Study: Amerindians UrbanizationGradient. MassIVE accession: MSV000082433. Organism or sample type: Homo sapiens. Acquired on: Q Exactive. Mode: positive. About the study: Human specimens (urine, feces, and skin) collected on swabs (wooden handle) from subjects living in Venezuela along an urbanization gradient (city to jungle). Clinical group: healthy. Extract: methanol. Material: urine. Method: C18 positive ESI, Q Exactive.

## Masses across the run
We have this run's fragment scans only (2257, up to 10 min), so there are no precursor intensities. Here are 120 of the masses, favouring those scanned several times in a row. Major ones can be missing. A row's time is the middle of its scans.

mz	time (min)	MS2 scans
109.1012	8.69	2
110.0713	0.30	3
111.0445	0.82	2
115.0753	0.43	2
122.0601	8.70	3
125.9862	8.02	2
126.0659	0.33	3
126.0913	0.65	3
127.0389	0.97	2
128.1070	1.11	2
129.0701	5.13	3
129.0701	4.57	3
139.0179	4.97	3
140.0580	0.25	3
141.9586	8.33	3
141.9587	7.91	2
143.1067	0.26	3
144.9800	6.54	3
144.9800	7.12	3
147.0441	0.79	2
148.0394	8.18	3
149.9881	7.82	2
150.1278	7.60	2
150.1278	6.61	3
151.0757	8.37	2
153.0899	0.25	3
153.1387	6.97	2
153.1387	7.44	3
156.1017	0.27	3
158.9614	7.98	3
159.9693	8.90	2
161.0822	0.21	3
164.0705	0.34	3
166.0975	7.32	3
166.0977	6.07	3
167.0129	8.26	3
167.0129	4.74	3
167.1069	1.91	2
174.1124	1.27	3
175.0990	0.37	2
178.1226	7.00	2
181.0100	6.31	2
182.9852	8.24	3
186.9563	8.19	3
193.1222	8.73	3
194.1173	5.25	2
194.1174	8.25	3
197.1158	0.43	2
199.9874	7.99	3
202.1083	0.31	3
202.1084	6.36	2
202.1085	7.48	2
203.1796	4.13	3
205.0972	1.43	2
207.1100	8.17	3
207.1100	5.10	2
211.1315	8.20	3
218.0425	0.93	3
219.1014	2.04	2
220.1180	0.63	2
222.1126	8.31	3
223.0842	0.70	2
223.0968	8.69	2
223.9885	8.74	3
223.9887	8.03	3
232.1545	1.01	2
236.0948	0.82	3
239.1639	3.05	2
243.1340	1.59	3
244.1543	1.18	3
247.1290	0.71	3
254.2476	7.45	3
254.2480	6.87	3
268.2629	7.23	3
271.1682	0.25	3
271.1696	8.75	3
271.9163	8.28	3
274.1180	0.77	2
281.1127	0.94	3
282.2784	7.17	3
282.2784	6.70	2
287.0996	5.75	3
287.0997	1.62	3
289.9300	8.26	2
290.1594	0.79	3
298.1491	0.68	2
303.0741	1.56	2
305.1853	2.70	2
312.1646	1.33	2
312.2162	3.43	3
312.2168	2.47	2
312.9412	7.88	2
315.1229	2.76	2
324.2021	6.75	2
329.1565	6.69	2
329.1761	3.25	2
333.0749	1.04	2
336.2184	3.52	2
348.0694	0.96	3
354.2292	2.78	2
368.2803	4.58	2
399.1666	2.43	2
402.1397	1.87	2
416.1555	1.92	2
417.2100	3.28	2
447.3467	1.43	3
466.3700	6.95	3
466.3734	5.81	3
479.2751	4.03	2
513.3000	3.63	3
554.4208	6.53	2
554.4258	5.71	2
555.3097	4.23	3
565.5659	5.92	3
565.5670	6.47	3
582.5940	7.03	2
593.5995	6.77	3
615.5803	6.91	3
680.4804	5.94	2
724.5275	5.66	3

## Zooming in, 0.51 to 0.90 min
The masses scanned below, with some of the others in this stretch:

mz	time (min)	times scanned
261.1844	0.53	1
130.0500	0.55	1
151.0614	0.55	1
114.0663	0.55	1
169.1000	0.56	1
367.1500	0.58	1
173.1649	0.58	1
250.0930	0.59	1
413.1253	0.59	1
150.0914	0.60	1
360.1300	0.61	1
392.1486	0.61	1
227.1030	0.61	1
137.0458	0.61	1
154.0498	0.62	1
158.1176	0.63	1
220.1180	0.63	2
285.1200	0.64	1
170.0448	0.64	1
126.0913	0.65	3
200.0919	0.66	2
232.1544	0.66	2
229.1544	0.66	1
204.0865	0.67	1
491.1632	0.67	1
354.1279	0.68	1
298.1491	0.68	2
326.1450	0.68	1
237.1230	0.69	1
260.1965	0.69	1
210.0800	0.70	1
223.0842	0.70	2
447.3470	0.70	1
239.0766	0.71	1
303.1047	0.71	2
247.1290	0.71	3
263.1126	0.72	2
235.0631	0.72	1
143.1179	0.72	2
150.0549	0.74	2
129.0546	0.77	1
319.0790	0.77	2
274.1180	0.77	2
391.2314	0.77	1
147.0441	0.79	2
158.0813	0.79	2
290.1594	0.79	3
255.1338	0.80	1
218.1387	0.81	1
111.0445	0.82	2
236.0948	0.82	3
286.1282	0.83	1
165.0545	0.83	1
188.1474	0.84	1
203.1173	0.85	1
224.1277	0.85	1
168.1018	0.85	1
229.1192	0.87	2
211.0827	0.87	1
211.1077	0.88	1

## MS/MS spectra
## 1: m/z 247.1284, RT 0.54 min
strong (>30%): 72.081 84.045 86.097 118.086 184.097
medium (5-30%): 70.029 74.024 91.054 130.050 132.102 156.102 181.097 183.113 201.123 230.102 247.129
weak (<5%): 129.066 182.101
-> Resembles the [M+H]+ spectrum of gamma-Glutamylleucine (CC(C)CC(N=C(O)CCC(N)C(=O)O)C(=O)O, m/z 261.1445); the precursor differs by -CH2. Ion C10H19N2O5+, neutral C10H18N2O5. The formula is firmer than the structure.
Peak assignments: 70.029 = C3H4NO+ | 72.081 = C4H10N+ | 84.045 = C4H6NO+ | 86.097 = C5H12N+ | 118.086 = C5H12NO2+ | 130.050 = C5H8NO3+ | 132.102 = C6H14NO2+ | 156.102 = C8H14NO2+ (C2H5NO3 lost) | 184.097 = C9H14NO3+ (CH5NO2 lost) | 230.102 = C10H16NO5+ (NH3 lost) | 247.129 = C10H19N2O5+ (precursor)

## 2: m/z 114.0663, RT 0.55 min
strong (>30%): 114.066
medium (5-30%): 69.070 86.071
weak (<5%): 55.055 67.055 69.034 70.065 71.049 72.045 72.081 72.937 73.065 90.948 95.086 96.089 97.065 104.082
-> Ion formula C4H8N3O+; adduct and structure open. A better scan would help confirm this.

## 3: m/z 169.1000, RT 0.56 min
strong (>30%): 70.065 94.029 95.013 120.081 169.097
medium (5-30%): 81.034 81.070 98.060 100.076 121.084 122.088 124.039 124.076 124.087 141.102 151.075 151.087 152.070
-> C8H13N2O2+; most likely C8H12N2O2 as [M+H]+. No structure assigned. Estimated probability 0.84.
Peak assignments: 70.065 = C4H8N+ (C4H5NO2 lost) | 81.034 = C5H5O+ (C3H8N2O lost) | 81.070 = C6H9+ (C2H4N2O2 lost) | 94.029 = C5H4NO+ (C3H9NO lost) | 95.013 = C5H3O2+ (C3H10N2 lost) | 98.060 = C5H8NO+ (C3H5NO lost) | 100.076 = C5H10NO+ (C3H3NO lost) | 124.039 = C6H6NO2+ (C2H7N lost) | 124.076 = C7H10NO+ (CH3NO lost) | 141.102 = C7H13N2O+ (CO lost) | 151.087 = C8H11N2O+ (H2O lost) | 169.097 = C8H13N2O2+ (precursor)

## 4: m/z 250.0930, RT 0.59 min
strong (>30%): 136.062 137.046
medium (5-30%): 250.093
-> C10H12N5O3+; most likely C10H11N5O3 as [M+H]+. No structure assigned. Estimated probability 0.87.
Peak assignments: 136.062 = C5H6N5+ | 137.046 = C5H5N4O+ | 250.093 = C10H12N5O3+ (precursor)
Chance of each structure for C10H11N5O3 [M+H]+: 0.11 Nc1ncnc2c1ncn2C1OC(CO)C2OC21 | 0.07 Nc1ncnc2c1ncn2C1C=C(O)C(CO)O1 (in silico) | 0.06 Nc1ncnc2c1ncn2C1OC(CO)=CC1O | 0.03 2-(6-aminopurin-9-yl)-5-methylideneoxolane-3,4-diol, C=C1OC(n2cnc3c(N)ncnc32)C(O)C1O | 0.73 other

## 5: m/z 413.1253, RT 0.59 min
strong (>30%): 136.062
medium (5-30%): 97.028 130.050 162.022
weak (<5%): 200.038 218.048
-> C15H21N6O6S+; most likely C15H20N6O6S as [M+H]+. No structure assigned. Estimated probability 0.99.
Peak assignments: 97.028 = C5H5O2+ | 130.050 = C5H8NO3+ | 136.062 = C5H6N5+ | 162.022 = C5H8NO3S+ | 200.038 = C8H10NO3S+ | 218.048 = C8H12NO4S+
Chance of each structure for C15H20N6O6S [M+H]+: 0.22 CC(=O)NC(CSCC1OC(n2cnc3c(N)ncnc32)C(O)C1O)C(=O)O (in silico) | 0.78 other

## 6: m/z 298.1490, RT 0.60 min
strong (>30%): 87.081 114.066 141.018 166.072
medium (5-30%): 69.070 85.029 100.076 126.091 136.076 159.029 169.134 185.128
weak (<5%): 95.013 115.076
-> Low-mass fragments fit 114.066 C4H8N3O+, 87.081 C5H11O+, 85.029 C4H5O2+, 69.070 C5H9+.

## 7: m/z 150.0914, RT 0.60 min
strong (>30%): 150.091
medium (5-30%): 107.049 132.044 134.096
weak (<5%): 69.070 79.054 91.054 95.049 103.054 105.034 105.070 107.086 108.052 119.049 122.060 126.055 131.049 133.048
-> Ion formula C9H12NO+; adduct and structure open.

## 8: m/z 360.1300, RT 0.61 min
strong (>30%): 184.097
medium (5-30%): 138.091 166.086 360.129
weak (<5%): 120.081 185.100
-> C15H22NO9+; most likely C15H21NO9 as [M+H]+. No structure assigned. Estimated probability 0.83. Likely class: Organooxygen compounds.
Peak assignments: 120.081 = C8H10N+ | 138.091 = C8H12NO+ | 166.086 = C9H12NO2+ | 184.097 = C9H14NO3+ | 360.129 = C15H22NO9+ (precursor)

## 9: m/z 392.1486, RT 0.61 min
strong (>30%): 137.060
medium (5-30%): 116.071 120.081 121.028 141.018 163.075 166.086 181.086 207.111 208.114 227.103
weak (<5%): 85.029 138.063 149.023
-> Low-mass fragments fit 120.081 C8H10N+, 116.071 C5H10NO2+. Candidate ion formulas, none certain: C15H26N3O7S+ 0.26.

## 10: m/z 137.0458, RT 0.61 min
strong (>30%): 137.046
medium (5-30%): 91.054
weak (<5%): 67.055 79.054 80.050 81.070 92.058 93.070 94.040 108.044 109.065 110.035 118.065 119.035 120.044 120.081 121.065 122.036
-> C5H5N4O+; most likely C5H4N4O as [M+H]+. No structure assigned.

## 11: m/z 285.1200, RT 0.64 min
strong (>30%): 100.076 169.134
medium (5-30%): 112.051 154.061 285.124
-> Candidate ion formulas, none certain: C11H17N4O5+ 0.77. Top candidate: [M+H]+ of C11H16N4O5. Under C11H17N4O5+: fragment formulas: 169.134 C9H17N2O+, 154.061 C6H8N3O2+, 112.051 C4H6N3O+, 100.076 C5H10NO+.

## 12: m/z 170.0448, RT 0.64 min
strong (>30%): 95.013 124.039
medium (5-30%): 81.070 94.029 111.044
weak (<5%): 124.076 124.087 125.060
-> [M+H]+ of C7H7NO4, probably N-(2-furoyl)glycine, O=C(O)CNC(=O)c1ccco1. Estimated probability 0.80. Likely class: Carboxylic acids and derivatives.
Peak assignments: 94.029 = C5H4NO+ (C2H4O3 lost) | 95.013 = C5H3O2+ (piece *C(=O)c1ccco1) | 111.044 = C6H7O2+ (CHNO2 lost) | 124.039 = C6H6NO2+ (CH2O2 lost)
Chance of each structure for C7H7NO4 [M+H]+: 0.80 N-(2-furoyl)glycine, O=C(O)CNC(=O)c1ccco1 | 0.20 other

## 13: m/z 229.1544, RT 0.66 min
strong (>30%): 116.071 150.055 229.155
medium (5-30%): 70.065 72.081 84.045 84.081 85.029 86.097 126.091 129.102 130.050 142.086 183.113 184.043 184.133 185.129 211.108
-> C11H21N2O3+; most likely C11H20N2O3 as [M+H]+. No structure assigned. A better scan would help confirm this. Estimated probability 0.87.
Peak assignments: 70.065 = C4H8N+ | 72.081 = C4H10N+ | 84.045 = C4H6NO+ | 84.081 = C5H10N+ | 85.029 = C4H5O2+ | 86.097 = C5H12N+ | 116.071 = C5H10NO2+ | 126.091 = C7H12NO+ | 129.102 = C6H13N2O+ | 130.050 = C5H8NO3+ (C6H13N lost) | 142.086 = C7H12NO2+ (C4H9NO lost) | 183.113 = C9H15N2O2+ (C2H6O lost) | 184.133 = C10H18NO2+ (CH3NO lost) | 185.129 = C9H17N2O2+ (C2H4O lost) | 229.155 = C11H21N2O3+ (precursor)

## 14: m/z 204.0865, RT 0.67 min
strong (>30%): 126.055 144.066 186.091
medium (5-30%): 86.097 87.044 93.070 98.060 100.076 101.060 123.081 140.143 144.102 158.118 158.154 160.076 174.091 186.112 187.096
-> C8H14NO5+; most likely C8H13NO5 as [M+H]+. No structure assigned. Estimated probability 0.88.
Peak assignments: 86.097 = C5H12N+ | 87.044 = C4H7O2+ | 93.070 = C7H9+ | 98.060 = C5H8NO+ | 100.076 = C5H10NO+ | 101.060 = C5H9O2+ | 126.055 = C6H8NO2+ (C2H6O3 lost) | 144.066 = C6H10NO3+ (C2H4O2 lost)

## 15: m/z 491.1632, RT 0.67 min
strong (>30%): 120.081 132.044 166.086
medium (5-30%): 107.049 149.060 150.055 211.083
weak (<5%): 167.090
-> Low-mass fragments fit 120.081 C8H10N+.

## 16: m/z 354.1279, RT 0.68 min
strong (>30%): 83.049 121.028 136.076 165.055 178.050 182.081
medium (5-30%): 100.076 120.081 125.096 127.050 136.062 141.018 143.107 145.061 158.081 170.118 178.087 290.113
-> Neutral losses: CH2O2 + H2O to 290.113. Low-mass fragments fit 170.118 C9H16NO2+, 145.061 C5H9N2O3+, 143.107 C8H15O2+, 127.050 C5H7N2O2+, 125.096 C8H13O+, 120.081 C8H10N+, 100.076 C5H10NO+, 83.049 C5H7O+.

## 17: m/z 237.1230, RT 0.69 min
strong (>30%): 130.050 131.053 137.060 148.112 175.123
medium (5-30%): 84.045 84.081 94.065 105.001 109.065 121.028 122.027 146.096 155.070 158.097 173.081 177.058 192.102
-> C12H17N2O3+; most likely C12H16N2O3 as [M+H]+. No structure assigned. Estimated probability 0.72.
Peak assignments: 84.045 = C4H6NO+ | 84.081 = C5H10N+ | 94.065 = C6H8N+ | 109.065 = C7H9O+ | 121.028 = C7H5O2+ | 130.050 = C5H8NO3+ | 137.060 = C8H9O2+ | 146.096 = C10H12N+ (C2H5NO3 lost) | 148.112 = C10H14N+ (C2H3NO3 lost) | 155.070 = C8H11O3+ (C4H6N2 lost) | 158.097 = C11H12N+ (CH5NO3 lost) | 175.123 = C11H15N2+ (CH2O3 lost) | 192.102 = C11H14NO2+ (CH3NO lost)

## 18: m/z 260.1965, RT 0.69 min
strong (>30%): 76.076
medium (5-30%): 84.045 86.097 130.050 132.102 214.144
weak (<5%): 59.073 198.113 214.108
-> Best ion formula, uncertain: C12H26N3O3+. Estimated probability 0.51.
Peak assignments: 76.076 = C3H10NO+ | 84.045 = C4H6NO+ | 86.097 = C5H12N+ | 130.050 = C5H8NO3+ | 132.102 = C6H14NO2+ | 214.144 = C11H20NO3+ (CH6N2 lost)

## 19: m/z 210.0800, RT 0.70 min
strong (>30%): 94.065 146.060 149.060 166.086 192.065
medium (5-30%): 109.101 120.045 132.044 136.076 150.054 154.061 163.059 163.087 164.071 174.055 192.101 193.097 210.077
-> Low-mass fragments fit 94.065 C6H8N+.

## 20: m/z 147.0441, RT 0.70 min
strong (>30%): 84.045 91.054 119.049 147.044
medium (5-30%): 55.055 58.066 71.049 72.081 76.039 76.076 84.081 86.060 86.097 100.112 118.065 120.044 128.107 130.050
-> Neutral losses: CO to 119.049. Low-mass fragments fit 91.054 C7H7+, 86.060 C4H8NO+, 84.081 C5H10N+, 84.045 C4H6NO+, 72.081 C4H10N+, 71.049 C4H7O+, 58.066 C3H8N+, 55.055 C4H7+.

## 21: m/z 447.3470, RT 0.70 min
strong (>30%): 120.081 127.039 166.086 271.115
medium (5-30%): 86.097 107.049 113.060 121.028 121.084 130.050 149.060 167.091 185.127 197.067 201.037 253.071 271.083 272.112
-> Low-mass fragments fit 130.050 C5H8NO3+, 120.081 C8H10N+, 113.060 C6H9O2+, 86.097 C5H12N+.

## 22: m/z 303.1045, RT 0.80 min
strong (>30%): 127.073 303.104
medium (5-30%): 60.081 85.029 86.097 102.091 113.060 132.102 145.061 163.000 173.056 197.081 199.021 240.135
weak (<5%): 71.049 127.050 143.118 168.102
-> Neutral losses: C6H8O6 to 127.073. Low-mass fragments fit 173.056 C6H9N2O4+, 145.061 C5H9N2O3+, 86.097 C5H12N+, 85.029 C4H5O2+, 60.081 C3H10N+. Candidate ion formulas, none certain: C9H15N6O6+ 0.11.

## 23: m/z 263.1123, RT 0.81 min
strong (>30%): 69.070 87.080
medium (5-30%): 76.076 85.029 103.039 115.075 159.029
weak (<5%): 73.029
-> Neutral losses: C6H8O6 to 87.080. Candidate ion formulas, none certain: C11H19O7+ 0.82. Top candidate: [M+H]+ of C11H18O7. Under C11H19O7+: fragments: 159.029 C6H7O5+, 115.075 C6H11O2+, 103.039 C4H7O3+, 87.080 C5H11O+, 85.029 C4H5O2+, 73.029 C3H5O2+, 69.070 C5H9+.

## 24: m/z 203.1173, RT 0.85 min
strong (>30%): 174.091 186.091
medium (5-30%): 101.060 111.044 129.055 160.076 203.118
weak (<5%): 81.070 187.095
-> C12H15N2O+; most likely C12H14N2O as [M+H]+. No structure assigned. Estimated probability 0.96.
Peak assignments: 81.070 = C6H9+ | 160.076 = C10H10NO+ (C2H5N lost) | 174.091 = C11H12NO+ (CH3N lost) | 186.091 = C12H12NO+ (NH3 lost) | 203.118 = C12H15N2O+ (precursor)
Chance of each structure for C12H14N2O [M+H]+: 0.35 Tetrahydroharmol, CC1NCCc2c1[nH]c1cc(O)ccc21 | 0.09 1-methyl-2,3,4,9-tetrahydro-1H-pyrido[3,4-b]indol-6-ol, CC1NCCc2c1[nH]c1ccc(O)cc21 | 0.08 1,2,3,4,5,6-hexahydroazepino[4,5-b]indol-8-ol, Oc1ccc2c3c([nH]c2c1)CCNCC3 | 0.05 1-methyl-2,3,4,9-tetrahydro-1H-pyrido[3,4-b]indol-5-ol, CC1NCCc2c1[nH]c1cccc(O)c21 | 0.43 other

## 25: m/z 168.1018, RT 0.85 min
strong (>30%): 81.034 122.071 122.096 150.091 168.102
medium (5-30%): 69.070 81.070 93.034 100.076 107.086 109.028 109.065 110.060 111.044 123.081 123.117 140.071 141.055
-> Ion formula C9H14NO2+; adduct and structure open. Estimated probability 0.98.
Peak assignments: 69.070 = C5H9+ (C4H5NO2 lost) | 81.034 = C5H5O+ (C4H9NO lost) | 81.070 = C6H9+ (C3H5NO2 lost) | 93.034 = C6H5O+ (C3H9NO lost) | 100.076 = C5H10NO+ (C4H4O lost) | 107.086 = C8H11+ (CH3NO2 lost) | 109.028 = C6H5O2+ (C3H9N lost) | 109.065 = C7H9O+ (C2H5NO lost) | 110.060 = C6H8NO+ (C3H6O lost) | 111.044 = C6H7O2+ (C3H7N lost) | 122.096 = C8H12N+ (CH2O2 lost) | 123.081 = C8H11O+ (CH3NO lost) | 140.071 = C7H10NO2+ (C2H4 lost) | 150.091 = C9H12NO+ (H2O lost) | 168.102 = C9H14NO2+ (precursor)

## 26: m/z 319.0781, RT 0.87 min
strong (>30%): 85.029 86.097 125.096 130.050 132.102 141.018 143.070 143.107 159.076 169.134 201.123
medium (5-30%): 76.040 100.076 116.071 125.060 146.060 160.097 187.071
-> Low-mass fragments fit 160.097 C7H14NO3+, 159.076 C6H11N2O3+, 143.070 C7H11O3+, 130.050 C5H8NO3+, 116.071 C5H10NO2+, 100.076 C5H10NO+, 86.097 C5H12N+, 85.029 C4H5O2+, 76.040 C2H6NO2+. Candidate ion formulas, none certain: C12H19N2O4S2+ 0.36.

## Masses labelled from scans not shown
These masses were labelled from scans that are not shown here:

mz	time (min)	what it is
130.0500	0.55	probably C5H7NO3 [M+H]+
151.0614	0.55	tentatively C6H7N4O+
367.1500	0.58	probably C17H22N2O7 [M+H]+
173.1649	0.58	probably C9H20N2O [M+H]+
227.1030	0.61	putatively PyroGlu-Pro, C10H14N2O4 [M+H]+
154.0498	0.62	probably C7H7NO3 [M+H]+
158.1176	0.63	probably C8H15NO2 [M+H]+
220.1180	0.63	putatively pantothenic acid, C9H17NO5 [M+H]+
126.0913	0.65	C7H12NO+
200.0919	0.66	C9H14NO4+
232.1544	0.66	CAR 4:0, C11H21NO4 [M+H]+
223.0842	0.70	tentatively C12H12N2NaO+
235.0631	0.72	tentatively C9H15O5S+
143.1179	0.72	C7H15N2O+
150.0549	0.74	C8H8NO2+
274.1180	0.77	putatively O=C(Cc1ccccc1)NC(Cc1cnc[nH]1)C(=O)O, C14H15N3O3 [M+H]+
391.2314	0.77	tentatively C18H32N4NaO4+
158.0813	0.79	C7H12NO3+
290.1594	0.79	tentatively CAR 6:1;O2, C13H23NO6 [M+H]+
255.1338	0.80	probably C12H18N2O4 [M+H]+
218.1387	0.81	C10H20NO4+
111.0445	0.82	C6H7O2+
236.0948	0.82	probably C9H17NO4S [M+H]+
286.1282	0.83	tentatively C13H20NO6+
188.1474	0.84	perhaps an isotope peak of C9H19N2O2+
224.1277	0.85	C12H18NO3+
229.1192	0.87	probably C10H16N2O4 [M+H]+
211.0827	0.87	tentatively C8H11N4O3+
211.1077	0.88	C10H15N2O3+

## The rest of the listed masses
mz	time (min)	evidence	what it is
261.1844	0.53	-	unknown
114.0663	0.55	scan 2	probably C4H8N3O+
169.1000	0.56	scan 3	probably C8H12N2O2 [M+H]+
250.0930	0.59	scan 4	probably C10H11N5O3 [M+H]+
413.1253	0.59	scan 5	probably C15H20N6O6S [M+H]+
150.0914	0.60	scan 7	probably C9H12NO+
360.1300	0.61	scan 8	probably C15H21NO9 [M+H]+
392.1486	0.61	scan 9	unknown
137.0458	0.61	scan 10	probably C5H4N4O [M+H]+
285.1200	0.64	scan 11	unknown
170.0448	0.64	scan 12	likely N-(2-furoyl)glycine, C7H7NO4 [M+H]+
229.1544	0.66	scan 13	probably C11H20N2O3 [M+H]+
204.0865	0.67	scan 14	probably C8H13NO5 [M+H]+
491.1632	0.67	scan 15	unknown
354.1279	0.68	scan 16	unknown
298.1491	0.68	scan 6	unknown
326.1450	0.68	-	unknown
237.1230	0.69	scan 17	probably C12H16N2O3 [M+H]+
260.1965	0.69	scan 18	tentatively C12H26N3O3+
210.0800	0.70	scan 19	unknown
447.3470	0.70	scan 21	unknown
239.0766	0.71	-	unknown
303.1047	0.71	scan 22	unknown
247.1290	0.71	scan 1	probably C10H18N2O5 [M+H]+
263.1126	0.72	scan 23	unknown
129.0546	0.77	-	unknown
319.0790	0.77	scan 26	unknown
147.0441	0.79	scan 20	unknown
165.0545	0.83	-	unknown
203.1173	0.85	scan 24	probably C12H14N2O [M+H]+
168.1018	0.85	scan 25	C9H14NO2+